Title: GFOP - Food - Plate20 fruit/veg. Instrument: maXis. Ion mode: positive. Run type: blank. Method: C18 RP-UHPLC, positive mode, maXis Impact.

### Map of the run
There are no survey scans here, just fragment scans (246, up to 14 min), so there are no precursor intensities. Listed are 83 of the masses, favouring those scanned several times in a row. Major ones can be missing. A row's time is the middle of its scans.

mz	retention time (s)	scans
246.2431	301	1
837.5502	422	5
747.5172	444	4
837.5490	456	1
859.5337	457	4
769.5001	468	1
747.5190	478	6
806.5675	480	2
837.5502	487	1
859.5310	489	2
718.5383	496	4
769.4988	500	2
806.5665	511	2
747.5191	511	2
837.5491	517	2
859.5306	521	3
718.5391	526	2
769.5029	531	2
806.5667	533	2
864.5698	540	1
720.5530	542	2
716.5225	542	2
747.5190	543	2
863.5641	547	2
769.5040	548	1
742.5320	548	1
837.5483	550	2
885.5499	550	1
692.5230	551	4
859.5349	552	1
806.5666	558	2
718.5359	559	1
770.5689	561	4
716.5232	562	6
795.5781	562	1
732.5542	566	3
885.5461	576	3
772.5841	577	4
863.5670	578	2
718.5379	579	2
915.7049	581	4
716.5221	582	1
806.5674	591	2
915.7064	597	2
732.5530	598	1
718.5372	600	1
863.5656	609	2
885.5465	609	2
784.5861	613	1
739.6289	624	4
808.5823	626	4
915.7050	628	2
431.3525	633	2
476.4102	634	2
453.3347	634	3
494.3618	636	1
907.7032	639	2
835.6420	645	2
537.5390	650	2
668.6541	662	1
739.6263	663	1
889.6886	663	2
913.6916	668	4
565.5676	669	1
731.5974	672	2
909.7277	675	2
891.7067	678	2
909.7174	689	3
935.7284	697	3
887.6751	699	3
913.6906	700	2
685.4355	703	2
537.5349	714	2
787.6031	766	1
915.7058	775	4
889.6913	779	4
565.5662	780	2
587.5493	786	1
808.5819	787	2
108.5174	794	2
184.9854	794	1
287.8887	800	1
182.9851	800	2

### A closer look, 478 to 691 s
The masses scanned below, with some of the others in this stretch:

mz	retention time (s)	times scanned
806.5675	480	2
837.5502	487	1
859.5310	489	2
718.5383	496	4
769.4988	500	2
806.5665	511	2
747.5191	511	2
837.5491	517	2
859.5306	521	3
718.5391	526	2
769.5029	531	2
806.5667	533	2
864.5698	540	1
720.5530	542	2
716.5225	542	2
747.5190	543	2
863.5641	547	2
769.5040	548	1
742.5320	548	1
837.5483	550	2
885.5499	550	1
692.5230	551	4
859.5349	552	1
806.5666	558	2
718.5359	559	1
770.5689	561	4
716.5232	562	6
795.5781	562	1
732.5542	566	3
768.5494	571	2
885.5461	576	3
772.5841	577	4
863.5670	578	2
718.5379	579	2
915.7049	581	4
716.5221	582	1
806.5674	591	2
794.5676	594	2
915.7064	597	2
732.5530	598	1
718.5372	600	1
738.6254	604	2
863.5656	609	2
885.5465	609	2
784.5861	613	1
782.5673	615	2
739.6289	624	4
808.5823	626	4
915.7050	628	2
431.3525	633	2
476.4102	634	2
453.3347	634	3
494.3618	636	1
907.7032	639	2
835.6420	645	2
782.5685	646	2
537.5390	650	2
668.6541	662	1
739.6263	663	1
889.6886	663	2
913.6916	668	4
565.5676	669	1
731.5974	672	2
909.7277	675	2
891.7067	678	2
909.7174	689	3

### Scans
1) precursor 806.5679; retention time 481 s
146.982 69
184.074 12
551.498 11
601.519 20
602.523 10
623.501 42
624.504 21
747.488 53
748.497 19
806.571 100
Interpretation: Ion formula probably C44H82NNaO8P+. Estimated probability 0.74.
Peaks:
  146.982 C2H5NaO4P+
  747.488 C41H73NaO8P+
  748.497 C41H74NaO8P+•
  806.571 precursor

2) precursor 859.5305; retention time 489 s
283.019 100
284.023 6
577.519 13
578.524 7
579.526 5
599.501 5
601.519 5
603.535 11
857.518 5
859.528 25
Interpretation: Likely formula C43H81O13P ([M+Na]+, ion C43H81NaO13P+). Estimated probability 0.96.
Peaks:
  283.019 C6H13NaO9P+
  859.528 precursor

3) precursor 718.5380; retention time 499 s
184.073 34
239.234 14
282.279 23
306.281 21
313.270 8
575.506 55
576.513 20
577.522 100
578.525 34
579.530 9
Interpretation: Ion formula C39H77NO8P+; adduct and structure open. Estimated probability 0.99.
Peaks:
  282.279 C18H36NO+
  575.506 C37H67O4+
  576.513 C33H71NO4P+
  577.522 C37H69O4+

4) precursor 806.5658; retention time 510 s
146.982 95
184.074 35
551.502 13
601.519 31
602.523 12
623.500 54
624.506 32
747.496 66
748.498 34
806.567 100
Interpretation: Ion formula probably C44H82NNaO8P+. Estimated probability 0.74.
Peaks:
  146.982 C2H5NaO4P+
  624.506 C35H72NNaO4P+
  747.496 C41H73NaO8P+
  748.498 C41H74NaO8P+•
  806.567 precursor

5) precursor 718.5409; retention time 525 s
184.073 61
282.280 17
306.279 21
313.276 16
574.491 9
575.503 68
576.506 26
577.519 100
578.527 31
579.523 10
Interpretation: Ion formula C39H77NO8P+; adduct and structure open. Estimated probability 0.99. Class: Glycerophospholipids.
Peaks:
  282.280 C18H36NO+
  306.279 C20H36NO+
  313.276 C22H35N+•
  575.503 C37H67O4+
  577.519 C37H69O4+
  578.527 C33H73NO4P+

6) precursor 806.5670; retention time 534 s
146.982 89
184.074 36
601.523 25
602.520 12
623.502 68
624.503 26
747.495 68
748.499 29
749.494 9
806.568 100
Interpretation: Ion formula probably C44H82NNaO8P+. Estimated probability 0.74.
Peaks:
  146.982 C2H5NaO4P+
  747.495 C41H73NaO8P+
  749.494 C40H73NNaO8P+•
  806.568 precursor

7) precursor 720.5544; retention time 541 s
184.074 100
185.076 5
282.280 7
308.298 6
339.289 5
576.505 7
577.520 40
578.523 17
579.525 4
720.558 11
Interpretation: PC 31:0, C39H78NO8P, [M+H]+; phosphatidylcholine by its class-specific fragments.
Peaks:
  282.280 C18H36NO+
  339.289 C21H39O3+
  577.520 C37H69O4+
  720.558 precursor

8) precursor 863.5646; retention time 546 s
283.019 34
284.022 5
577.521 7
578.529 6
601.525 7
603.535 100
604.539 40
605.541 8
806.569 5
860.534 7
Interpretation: Likely formula C45H83O13P ([M+H]+, ion C45H84O13P+). Estimated probability 0.80.
Peaks:
  577.521 C37H69O4+
  603.535 C39H71O4+

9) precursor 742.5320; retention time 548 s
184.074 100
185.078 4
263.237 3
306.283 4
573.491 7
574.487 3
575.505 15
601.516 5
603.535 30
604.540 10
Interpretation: Ion formula probably C41H77NO8P+. Estimated probability 0.57.
Peaks:
  575.505 C37H67O4+
  601.516 C39H69O4+
  603.535 C39H71O4+

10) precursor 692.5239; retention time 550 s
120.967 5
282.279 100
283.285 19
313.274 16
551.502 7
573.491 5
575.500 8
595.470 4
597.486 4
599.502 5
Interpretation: Tentatively LNAPE 16:0/N-16:0, CCCCCCCCCCCCCCCC(=O)NCCOP(=O)(O)OCC(O)COC(=O)CCCCCCCCCCCCCCC or a related isomer (C37H74NO8P, [M+H]+). Estimated probability 0.55.
Peaks:
  282.279 C18H36NO+
  313.274 C19H37O3+
  551.502 C35H67O4+
  595.470 C32H68O7P+
  597.486 C32H70O7P+

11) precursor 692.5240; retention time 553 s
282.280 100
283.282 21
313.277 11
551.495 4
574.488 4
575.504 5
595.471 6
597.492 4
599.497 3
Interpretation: Tentatively LNAPE 16:0/N-16:0, CCCCCCCCCCCCCCCC(=O)NCCOP(=O)(O)OCC(O)COC(=O)CCCCCCCCCCCCCCC or a related isomer (C37H74NO8P, [M+H]+). Estimated probability 0.56.
Peaks:
  282.280 C18H36NO+
  313.277 C22H35N+•
  595.471 C32H68O7P+

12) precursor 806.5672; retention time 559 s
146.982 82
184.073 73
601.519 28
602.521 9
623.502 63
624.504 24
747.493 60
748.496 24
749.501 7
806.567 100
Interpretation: Ion formula probably C44H82NNaO8P+. Estimated probability 0.74.
Peaks:
  146.982 C2H5NaO4P+
  747.493 C41H73NaO8P+
  806.567 precursor

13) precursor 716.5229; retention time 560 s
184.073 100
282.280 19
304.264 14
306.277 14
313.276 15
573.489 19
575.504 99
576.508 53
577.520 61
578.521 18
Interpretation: Ion formula C39H75NO8P+; adduct and structure open. Estimated probability 1.00.
Peaks:
  282.280 C18H36NO+
  304.264 C20H34NO+
  306.277 C20H36NO+
  573.489 C37H65O4+
  575.504 C37H67O4+
  576.508 C33H71NO4P+
  577.520 C37H69O4+

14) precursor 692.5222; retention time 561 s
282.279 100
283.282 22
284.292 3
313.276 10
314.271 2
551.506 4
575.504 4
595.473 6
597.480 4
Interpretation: Tentatively LNAPE 16:0/N-16:0, CCCCCCCCCCCCCCCC(=O)NCCOP(=O)(O)OCC(O)COC(=O)CCCCCCCCCCCCCCC or a related isomer (C37H74NO8P, [M+H]+). Estimated probability 0.56.
Peaks:
  282.279 C18H36NO+
  313.276 C22H35N+•
  551.506 C35H67O4+

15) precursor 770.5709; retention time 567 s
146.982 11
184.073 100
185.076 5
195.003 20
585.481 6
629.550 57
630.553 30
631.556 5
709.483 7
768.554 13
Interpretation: Ion formula C43H81NO8P+; adduct and structure open. Estimated probability 1.00.
Peaks:
  629.550 C41H73O4+

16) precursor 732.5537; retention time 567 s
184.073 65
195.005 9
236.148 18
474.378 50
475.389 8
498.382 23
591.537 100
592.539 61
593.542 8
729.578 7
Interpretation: Ion formula C40H79NO8P+; adduct and structure open. Estimated probability 0.99.
Peaks:
  195.005 C5H8O6P+
  236.148 C10H22NO5+
  475.389 C27H56O4P+
  591.537 C38H71O4+
  592.539 C34H75NO4P+

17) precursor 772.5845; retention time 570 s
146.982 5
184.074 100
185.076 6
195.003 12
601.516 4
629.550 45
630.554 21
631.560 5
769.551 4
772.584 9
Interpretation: Likely formula C43H82NO8P ([M+H]+, ion C43H83NO8P+). Estimated probability 0.96.
Peaks:
  601.516 C39H69O4+
  629.550 C41H73O4+
  772.584 precursor

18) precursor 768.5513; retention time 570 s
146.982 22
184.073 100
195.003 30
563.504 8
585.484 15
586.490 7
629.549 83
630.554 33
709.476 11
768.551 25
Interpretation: Likely formula C43H78NO8P ([M+H]+, ion C43H79NO8P+). Estimated probability 0.74.
Peaks:
  563.504 C36H67O4+
  585.484 C38H65O4+
  629.549 C41H73O4+
  709.476 C40H70O8P+
  768.551 precursor

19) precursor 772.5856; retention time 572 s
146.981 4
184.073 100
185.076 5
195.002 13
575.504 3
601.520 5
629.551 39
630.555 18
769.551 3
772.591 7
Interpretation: Ion formula probably C43H83NO8P+.
Peaks:
  601.520 C39H69O4+
  629.551 C41H73O4+
  772.591 precursor

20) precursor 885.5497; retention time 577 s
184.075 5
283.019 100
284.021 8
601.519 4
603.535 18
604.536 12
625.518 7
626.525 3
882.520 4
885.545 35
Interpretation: Likely formula C45H83O13P ([M+Na]+, ion C45H83NaO13P+). Estimated probability 0.94.
Peaks:
  283.019 C6H13NaO9P+
  885.545 precursor

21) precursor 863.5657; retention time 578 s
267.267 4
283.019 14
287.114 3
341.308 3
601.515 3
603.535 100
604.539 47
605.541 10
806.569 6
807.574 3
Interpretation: Appears at about the same time as scan 20, and together they fit one molecule, C45H83O13P, as [M+Na]+ there and [M+H]+ here. That would make the ion C45H84O13P+.
Peaks:
  603.535 C39H71O4+

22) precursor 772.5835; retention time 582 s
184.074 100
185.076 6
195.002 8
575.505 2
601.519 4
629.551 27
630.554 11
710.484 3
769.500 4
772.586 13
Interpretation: Ion formula probably C43H83NO8P+.
Peaks:
  629.551 C41H73O4+
  772.586 precursor

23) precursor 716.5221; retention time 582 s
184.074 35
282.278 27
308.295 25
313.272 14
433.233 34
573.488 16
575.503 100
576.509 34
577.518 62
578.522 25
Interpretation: Ion formula C39H75NO8P+; adduct and structure open. Estimated probability 0.98. Class: Glycerophospholipids.
Peaks:
  282.278 C18H36NO+
  308.295 C20H38NO+
  313.272 C19H37O3+
  433.233 C21H38O7P+
  573.488 C37H65O4+
  575.503 C37H67O4+
  577.518 C37H69O4+

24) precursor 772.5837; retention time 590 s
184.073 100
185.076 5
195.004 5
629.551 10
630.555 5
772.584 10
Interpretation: Ion formula probably C43H83NO8P+. Estimated probability 0.67.
Peaks:
  195.004 C5H8O6P+
  629.551 C41H73O4+
  772.584 precursor

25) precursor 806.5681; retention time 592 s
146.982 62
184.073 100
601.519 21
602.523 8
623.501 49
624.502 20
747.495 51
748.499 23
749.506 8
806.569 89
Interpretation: Ion formula probably C44H82NNaO8P+. Estimated probability 0.74.
Peaks:
  146.982 C2H5NaO4P+
  747.495 C41H73NaO8P+
  749.506 C41H75NaO8P+
  806.569 precursor

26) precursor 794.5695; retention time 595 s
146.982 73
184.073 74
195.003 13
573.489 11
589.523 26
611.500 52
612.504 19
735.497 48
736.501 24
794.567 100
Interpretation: Ion formula probably C43H82NNaO8P+. Estimated probability 0.67.
Peaks:
  146.982 C2H5NaO4P+
  195.003 C3H9NaO6P+
  735.497 C40H73NaO8P+
  736.501 C40H74NaO8P+•
  794.567 precursor

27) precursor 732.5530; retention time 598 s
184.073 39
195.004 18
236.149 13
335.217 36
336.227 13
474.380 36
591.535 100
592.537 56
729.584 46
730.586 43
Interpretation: Ion formula C40H79NO8P+; adduct and structure open. Estimated probability 1.00. Class: Glycerophospholipids.
Peaks:
  236.149 C10H22NO5+
  591.535 C38H71O4+

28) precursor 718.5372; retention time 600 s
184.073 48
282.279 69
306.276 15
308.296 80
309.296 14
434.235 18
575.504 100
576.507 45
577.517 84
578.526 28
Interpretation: Ion formula C39H77NO8P+; adduct and structure open. Estimated probability 0.96.
Peaks:
  282.279 C18H36NO+
  308.296 C20H38NO+
  575.504 C37H67O4+
  577.517 C37H69O4+
  578.526 C33H73NO4P+

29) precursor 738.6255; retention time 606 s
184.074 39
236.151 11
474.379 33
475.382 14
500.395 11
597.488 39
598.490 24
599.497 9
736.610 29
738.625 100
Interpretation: Lipid: DGTS 34:1 (C44H83NO7, [M+H]+). Only the total of carbons and double bonds is known.
Peaks:
  474.379 C26H52NO6+
  500.395 C28H54NO6+
  738.625 precursor

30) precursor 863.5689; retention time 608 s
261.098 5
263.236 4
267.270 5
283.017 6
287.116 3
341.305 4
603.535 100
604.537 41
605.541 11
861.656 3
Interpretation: Likely formula C45H83O13P ([M+H]+, ion C45H84O13P+). Estimated probability 0.96.
Peaks:
  261.098 C11H17O7+
  263.236 C18H31O+
  267.270 C18H35O+
  283.017 C15H8O4P+
  603.535 C39H71O4+

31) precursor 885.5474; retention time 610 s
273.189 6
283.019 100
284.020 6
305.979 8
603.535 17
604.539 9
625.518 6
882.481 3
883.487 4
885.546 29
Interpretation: Elutes with scan 30, and together they fit one molecule, C45H83O13P, as [M+H]+ there and [M+Na]+ here. The ion is then C45H83NaO13P+.

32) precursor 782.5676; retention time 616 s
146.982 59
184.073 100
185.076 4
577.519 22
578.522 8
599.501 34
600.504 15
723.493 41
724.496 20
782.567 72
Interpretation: Ion formula C42H82NNaO8P+; adduct and structure open. Estimated probability 0.97.
Peaks:
  146.982 C2H5NaO4P+
  723.493 C39H73NaO8P+
  782.567 precursor

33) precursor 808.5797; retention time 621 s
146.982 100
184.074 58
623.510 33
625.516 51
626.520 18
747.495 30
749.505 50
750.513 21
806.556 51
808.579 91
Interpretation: Ion formula probably C44H84NNaO8P+. Another ion of the same compound would help confirm this. Estimated probability 0.55.
Peaks:
  146.982 C2H5NaO4P+
  749.505 C41H75NaO8P+
  750.513 C41H76NaO8P+•
  808.579 precursor

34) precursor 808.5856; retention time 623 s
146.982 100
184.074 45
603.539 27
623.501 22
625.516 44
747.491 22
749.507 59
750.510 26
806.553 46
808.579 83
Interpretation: Ion formula probably C44H84NNaO8P+. A better scan would help confirm this. Estimated probability 0.85.
Peaks:
  146.982 C2H5NaO4P+
  749.507 C41H75NaO8P+
  808.579 precursor

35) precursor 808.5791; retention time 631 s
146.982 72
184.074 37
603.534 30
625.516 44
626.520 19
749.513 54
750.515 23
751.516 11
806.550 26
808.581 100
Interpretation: Ion formula C44H84NNaO8P+; adduct and structure open. Estimated probability 0.95.
Peaks:
  146.982 C2H5NaO4P+
  749.513 C41H75NaO8P+
  808.581 precursor

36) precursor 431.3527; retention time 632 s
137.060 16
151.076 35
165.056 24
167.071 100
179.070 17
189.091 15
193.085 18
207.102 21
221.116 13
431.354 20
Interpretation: Ion formula probably C28H47O3+. Estimated probability 0.72.
Peaks:
  137.060 C8H9O2+
  151.076 C9H11O2+
  165.056 C9H9O3+
  167.071 C9H11O3+
  179.070 C10H11O3+
  189.091 C12H13O2+
  193.085 C11H13O3+
  207.102 C12H15O3+
  221.116 C13H17O3+
  431.354 precursor

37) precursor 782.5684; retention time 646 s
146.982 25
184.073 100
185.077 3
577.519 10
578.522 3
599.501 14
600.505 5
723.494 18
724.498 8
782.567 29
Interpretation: Ion formula C42H82NNaO8P+; adduct and structure open. Estimated probability 0.97. Class: Glycerophospholipids.
Peaks:
  146.982 C2H5NaO4P+
  723.494 C39H73NaO8P+
  782.567 precursor

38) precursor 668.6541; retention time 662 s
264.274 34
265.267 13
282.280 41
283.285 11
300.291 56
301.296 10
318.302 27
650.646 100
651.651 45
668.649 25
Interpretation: Likely the lipid Cer 42:0;O3 (C42H85NO4, [M+H]+). Estimated probability 0.77.
Peaks:
  282.280 C18H36NO+
  300.291 C18H38NO2+
  318.302 C18H40NO3+
  650.646 C42H84NO3+
  668.649 precursor

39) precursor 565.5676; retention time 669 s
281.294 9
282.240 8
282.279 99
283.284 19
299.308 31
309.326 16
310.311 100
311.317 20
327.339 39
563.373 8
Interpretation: Likely N-[2-(hexadecanoylamino)ethyl]octadecanamide, CCCCCCCCCCCCCCCCCC(=O)NCCNC(=O)CCCCCCCCCCCCCCC or a close isomer (C36H72N2O2, [M+H]+). Estimated probability 0.73. Class: Fatty Acyls.
Peaks:
  281.294 C18H37N2+
  282.279 C18H36NO+
  299.308 C18H39N2O+
  309.326 C20H41N2+
  310.311 C20H40NO+

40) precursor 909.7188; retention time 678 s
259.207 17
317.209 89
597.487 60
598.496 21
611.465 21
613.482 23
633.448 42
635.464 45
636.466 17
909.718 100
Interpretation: No annotation.

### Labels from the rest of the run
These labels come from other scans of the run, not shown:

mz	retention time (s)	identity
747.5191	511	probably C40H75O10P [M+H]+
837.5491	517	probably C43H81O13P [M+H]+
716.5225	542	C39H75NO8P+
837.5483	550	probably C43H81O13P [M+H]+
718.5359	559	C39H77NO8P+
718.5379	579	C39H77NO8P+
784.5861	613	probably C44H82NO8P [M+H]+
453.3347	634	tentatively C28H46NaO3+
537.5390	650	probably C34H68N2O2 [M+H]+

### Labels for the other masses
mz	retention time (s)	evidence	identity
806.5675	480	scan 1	tentatively C44H82NNaO8P+
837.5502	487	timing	probably [M+H]+ of the molecule that gives 859.5310 (C43H81O13P)
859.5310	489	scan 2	probably C43H81O13P [M+Na]+
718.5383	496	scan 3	C39H77NO8P+
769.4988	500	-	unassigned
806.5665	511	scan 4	tentatively C44H82NNaO8P+
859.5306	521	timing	probably [M+Na]+ of the molecule that gives 837.5491 (C43H81O13P)
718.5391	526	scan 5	C39H77NO8P+
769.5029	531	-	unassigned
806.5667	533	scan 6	tentatively C44H82NNaO8P+
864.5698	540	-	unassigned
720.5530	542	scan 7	PC 31:0, C39H78NO8P [M+H]+
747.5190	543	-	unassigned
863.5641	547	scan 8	probably C45H83O13P [M+H]+
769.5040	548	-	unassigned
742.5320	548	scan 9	tentatively C41H77NO8P+
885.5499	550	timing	probably [M+Na]+ of the molecule that gives 863.5641 (C45H83O13P)
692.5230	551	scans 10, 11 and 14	tentatively LNAPE 16:0/N-16:0 or an isomer, C37H74NO8P [M+H]+
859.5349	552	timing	probably [M+Na]+ of the molecule that gives 837.5483 (C43H81O13P)
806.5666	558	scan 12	tentatively C44H82NNaO8P+
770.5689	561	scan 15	C43H81NO8P+
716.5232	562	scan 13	C39H75NO8P+
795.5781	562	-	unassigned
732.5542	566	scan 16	C40H79NO8P+
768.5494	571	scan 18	probably C43H78NO8P [M+H]+
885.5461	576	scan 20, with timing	probably [M+Na]+ of the molecule that gives 863.5670 (C45H83O13P)
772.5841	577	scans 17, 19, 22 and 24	probably C43H82NO8P [M+H]+
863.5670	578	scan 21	probably C45H83O13P [M+H]+
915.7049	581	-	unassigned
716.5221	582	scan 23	C39H75NO8P+
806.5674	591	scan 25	tentatively C44H82NNaO8P+
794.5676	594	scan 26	tentatively C43H82NNaO8P+
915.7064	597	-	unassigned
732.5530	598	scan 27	C40H79NO8P+
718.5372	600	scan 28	C39H77NO8P+
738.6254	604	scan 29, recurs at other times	DGTS 34:1, C44H83NO7 [M+H]+ (perhaps background, or a peak's tail)
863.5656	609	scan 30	probably C45H83O13P [M+H]+
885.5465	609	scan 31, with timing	probably [M+Na]+ of the molecule that gives 863.5656 (C45H83O13P)
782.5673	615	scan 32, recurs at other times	C42H82NNaO8P+ (perhaps background, or a peak's tail)
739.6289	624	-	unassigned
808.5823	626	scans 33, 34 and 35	tentatively C44H84NNaO8P+
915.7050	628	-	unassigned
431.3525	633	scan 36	tentatively C28H47O3+
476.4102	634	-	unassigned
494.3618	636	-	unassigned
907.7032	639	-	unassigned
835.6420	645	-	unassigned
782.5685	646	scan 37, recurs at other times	C42H82NNaO8P+ (perhaps background, or a peak's tail)
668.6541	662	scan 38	likely Cer 42:0;O3, C42H85NO4 [M+H]+
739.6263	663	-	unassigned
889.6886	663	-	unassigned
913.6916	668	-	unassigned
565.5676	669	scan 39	likely N-[2-(hexadecanoylamino)ethyl]octadecanamide or an isomer, C36H72N2O2 [M+H]+, usually a lab contaminant
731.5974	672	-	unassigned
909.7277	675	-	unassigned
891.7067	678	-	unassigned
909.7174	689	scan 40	unassigned

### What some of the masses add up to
- At 489 s, 2 masses probably come from one molecule, C43H81O13P: 859.5310 [M+Na]+ and 837.5502 [M+H]+.
- At 517 s, 2 masses probably come from one molecule, C43H81O13P: 837.5491 [M+H]+ and 859.5306 [M+Na]+.
- At 547 s, 2 masses probably come from one molecule, C45H83O13P: 863.5641 [M+H]+ and 885.5499 [M+Na]+.
- At 550 s, 2 masses probably come from one molecule, C43H81O13P: 837.5483 [M+H]+ and 859.5349 [M+Na]+.
- At 578 s, 2 masses probably come from one molecule, C45H83O13P: 863.5670 [M+H]+ and 885.5461 [M+Na]+.
- At 609 s, 2 masses probably come from one molecule, C45H83O13P: 863.5656 [M+H]+ and 885.5465 [M+Na]+.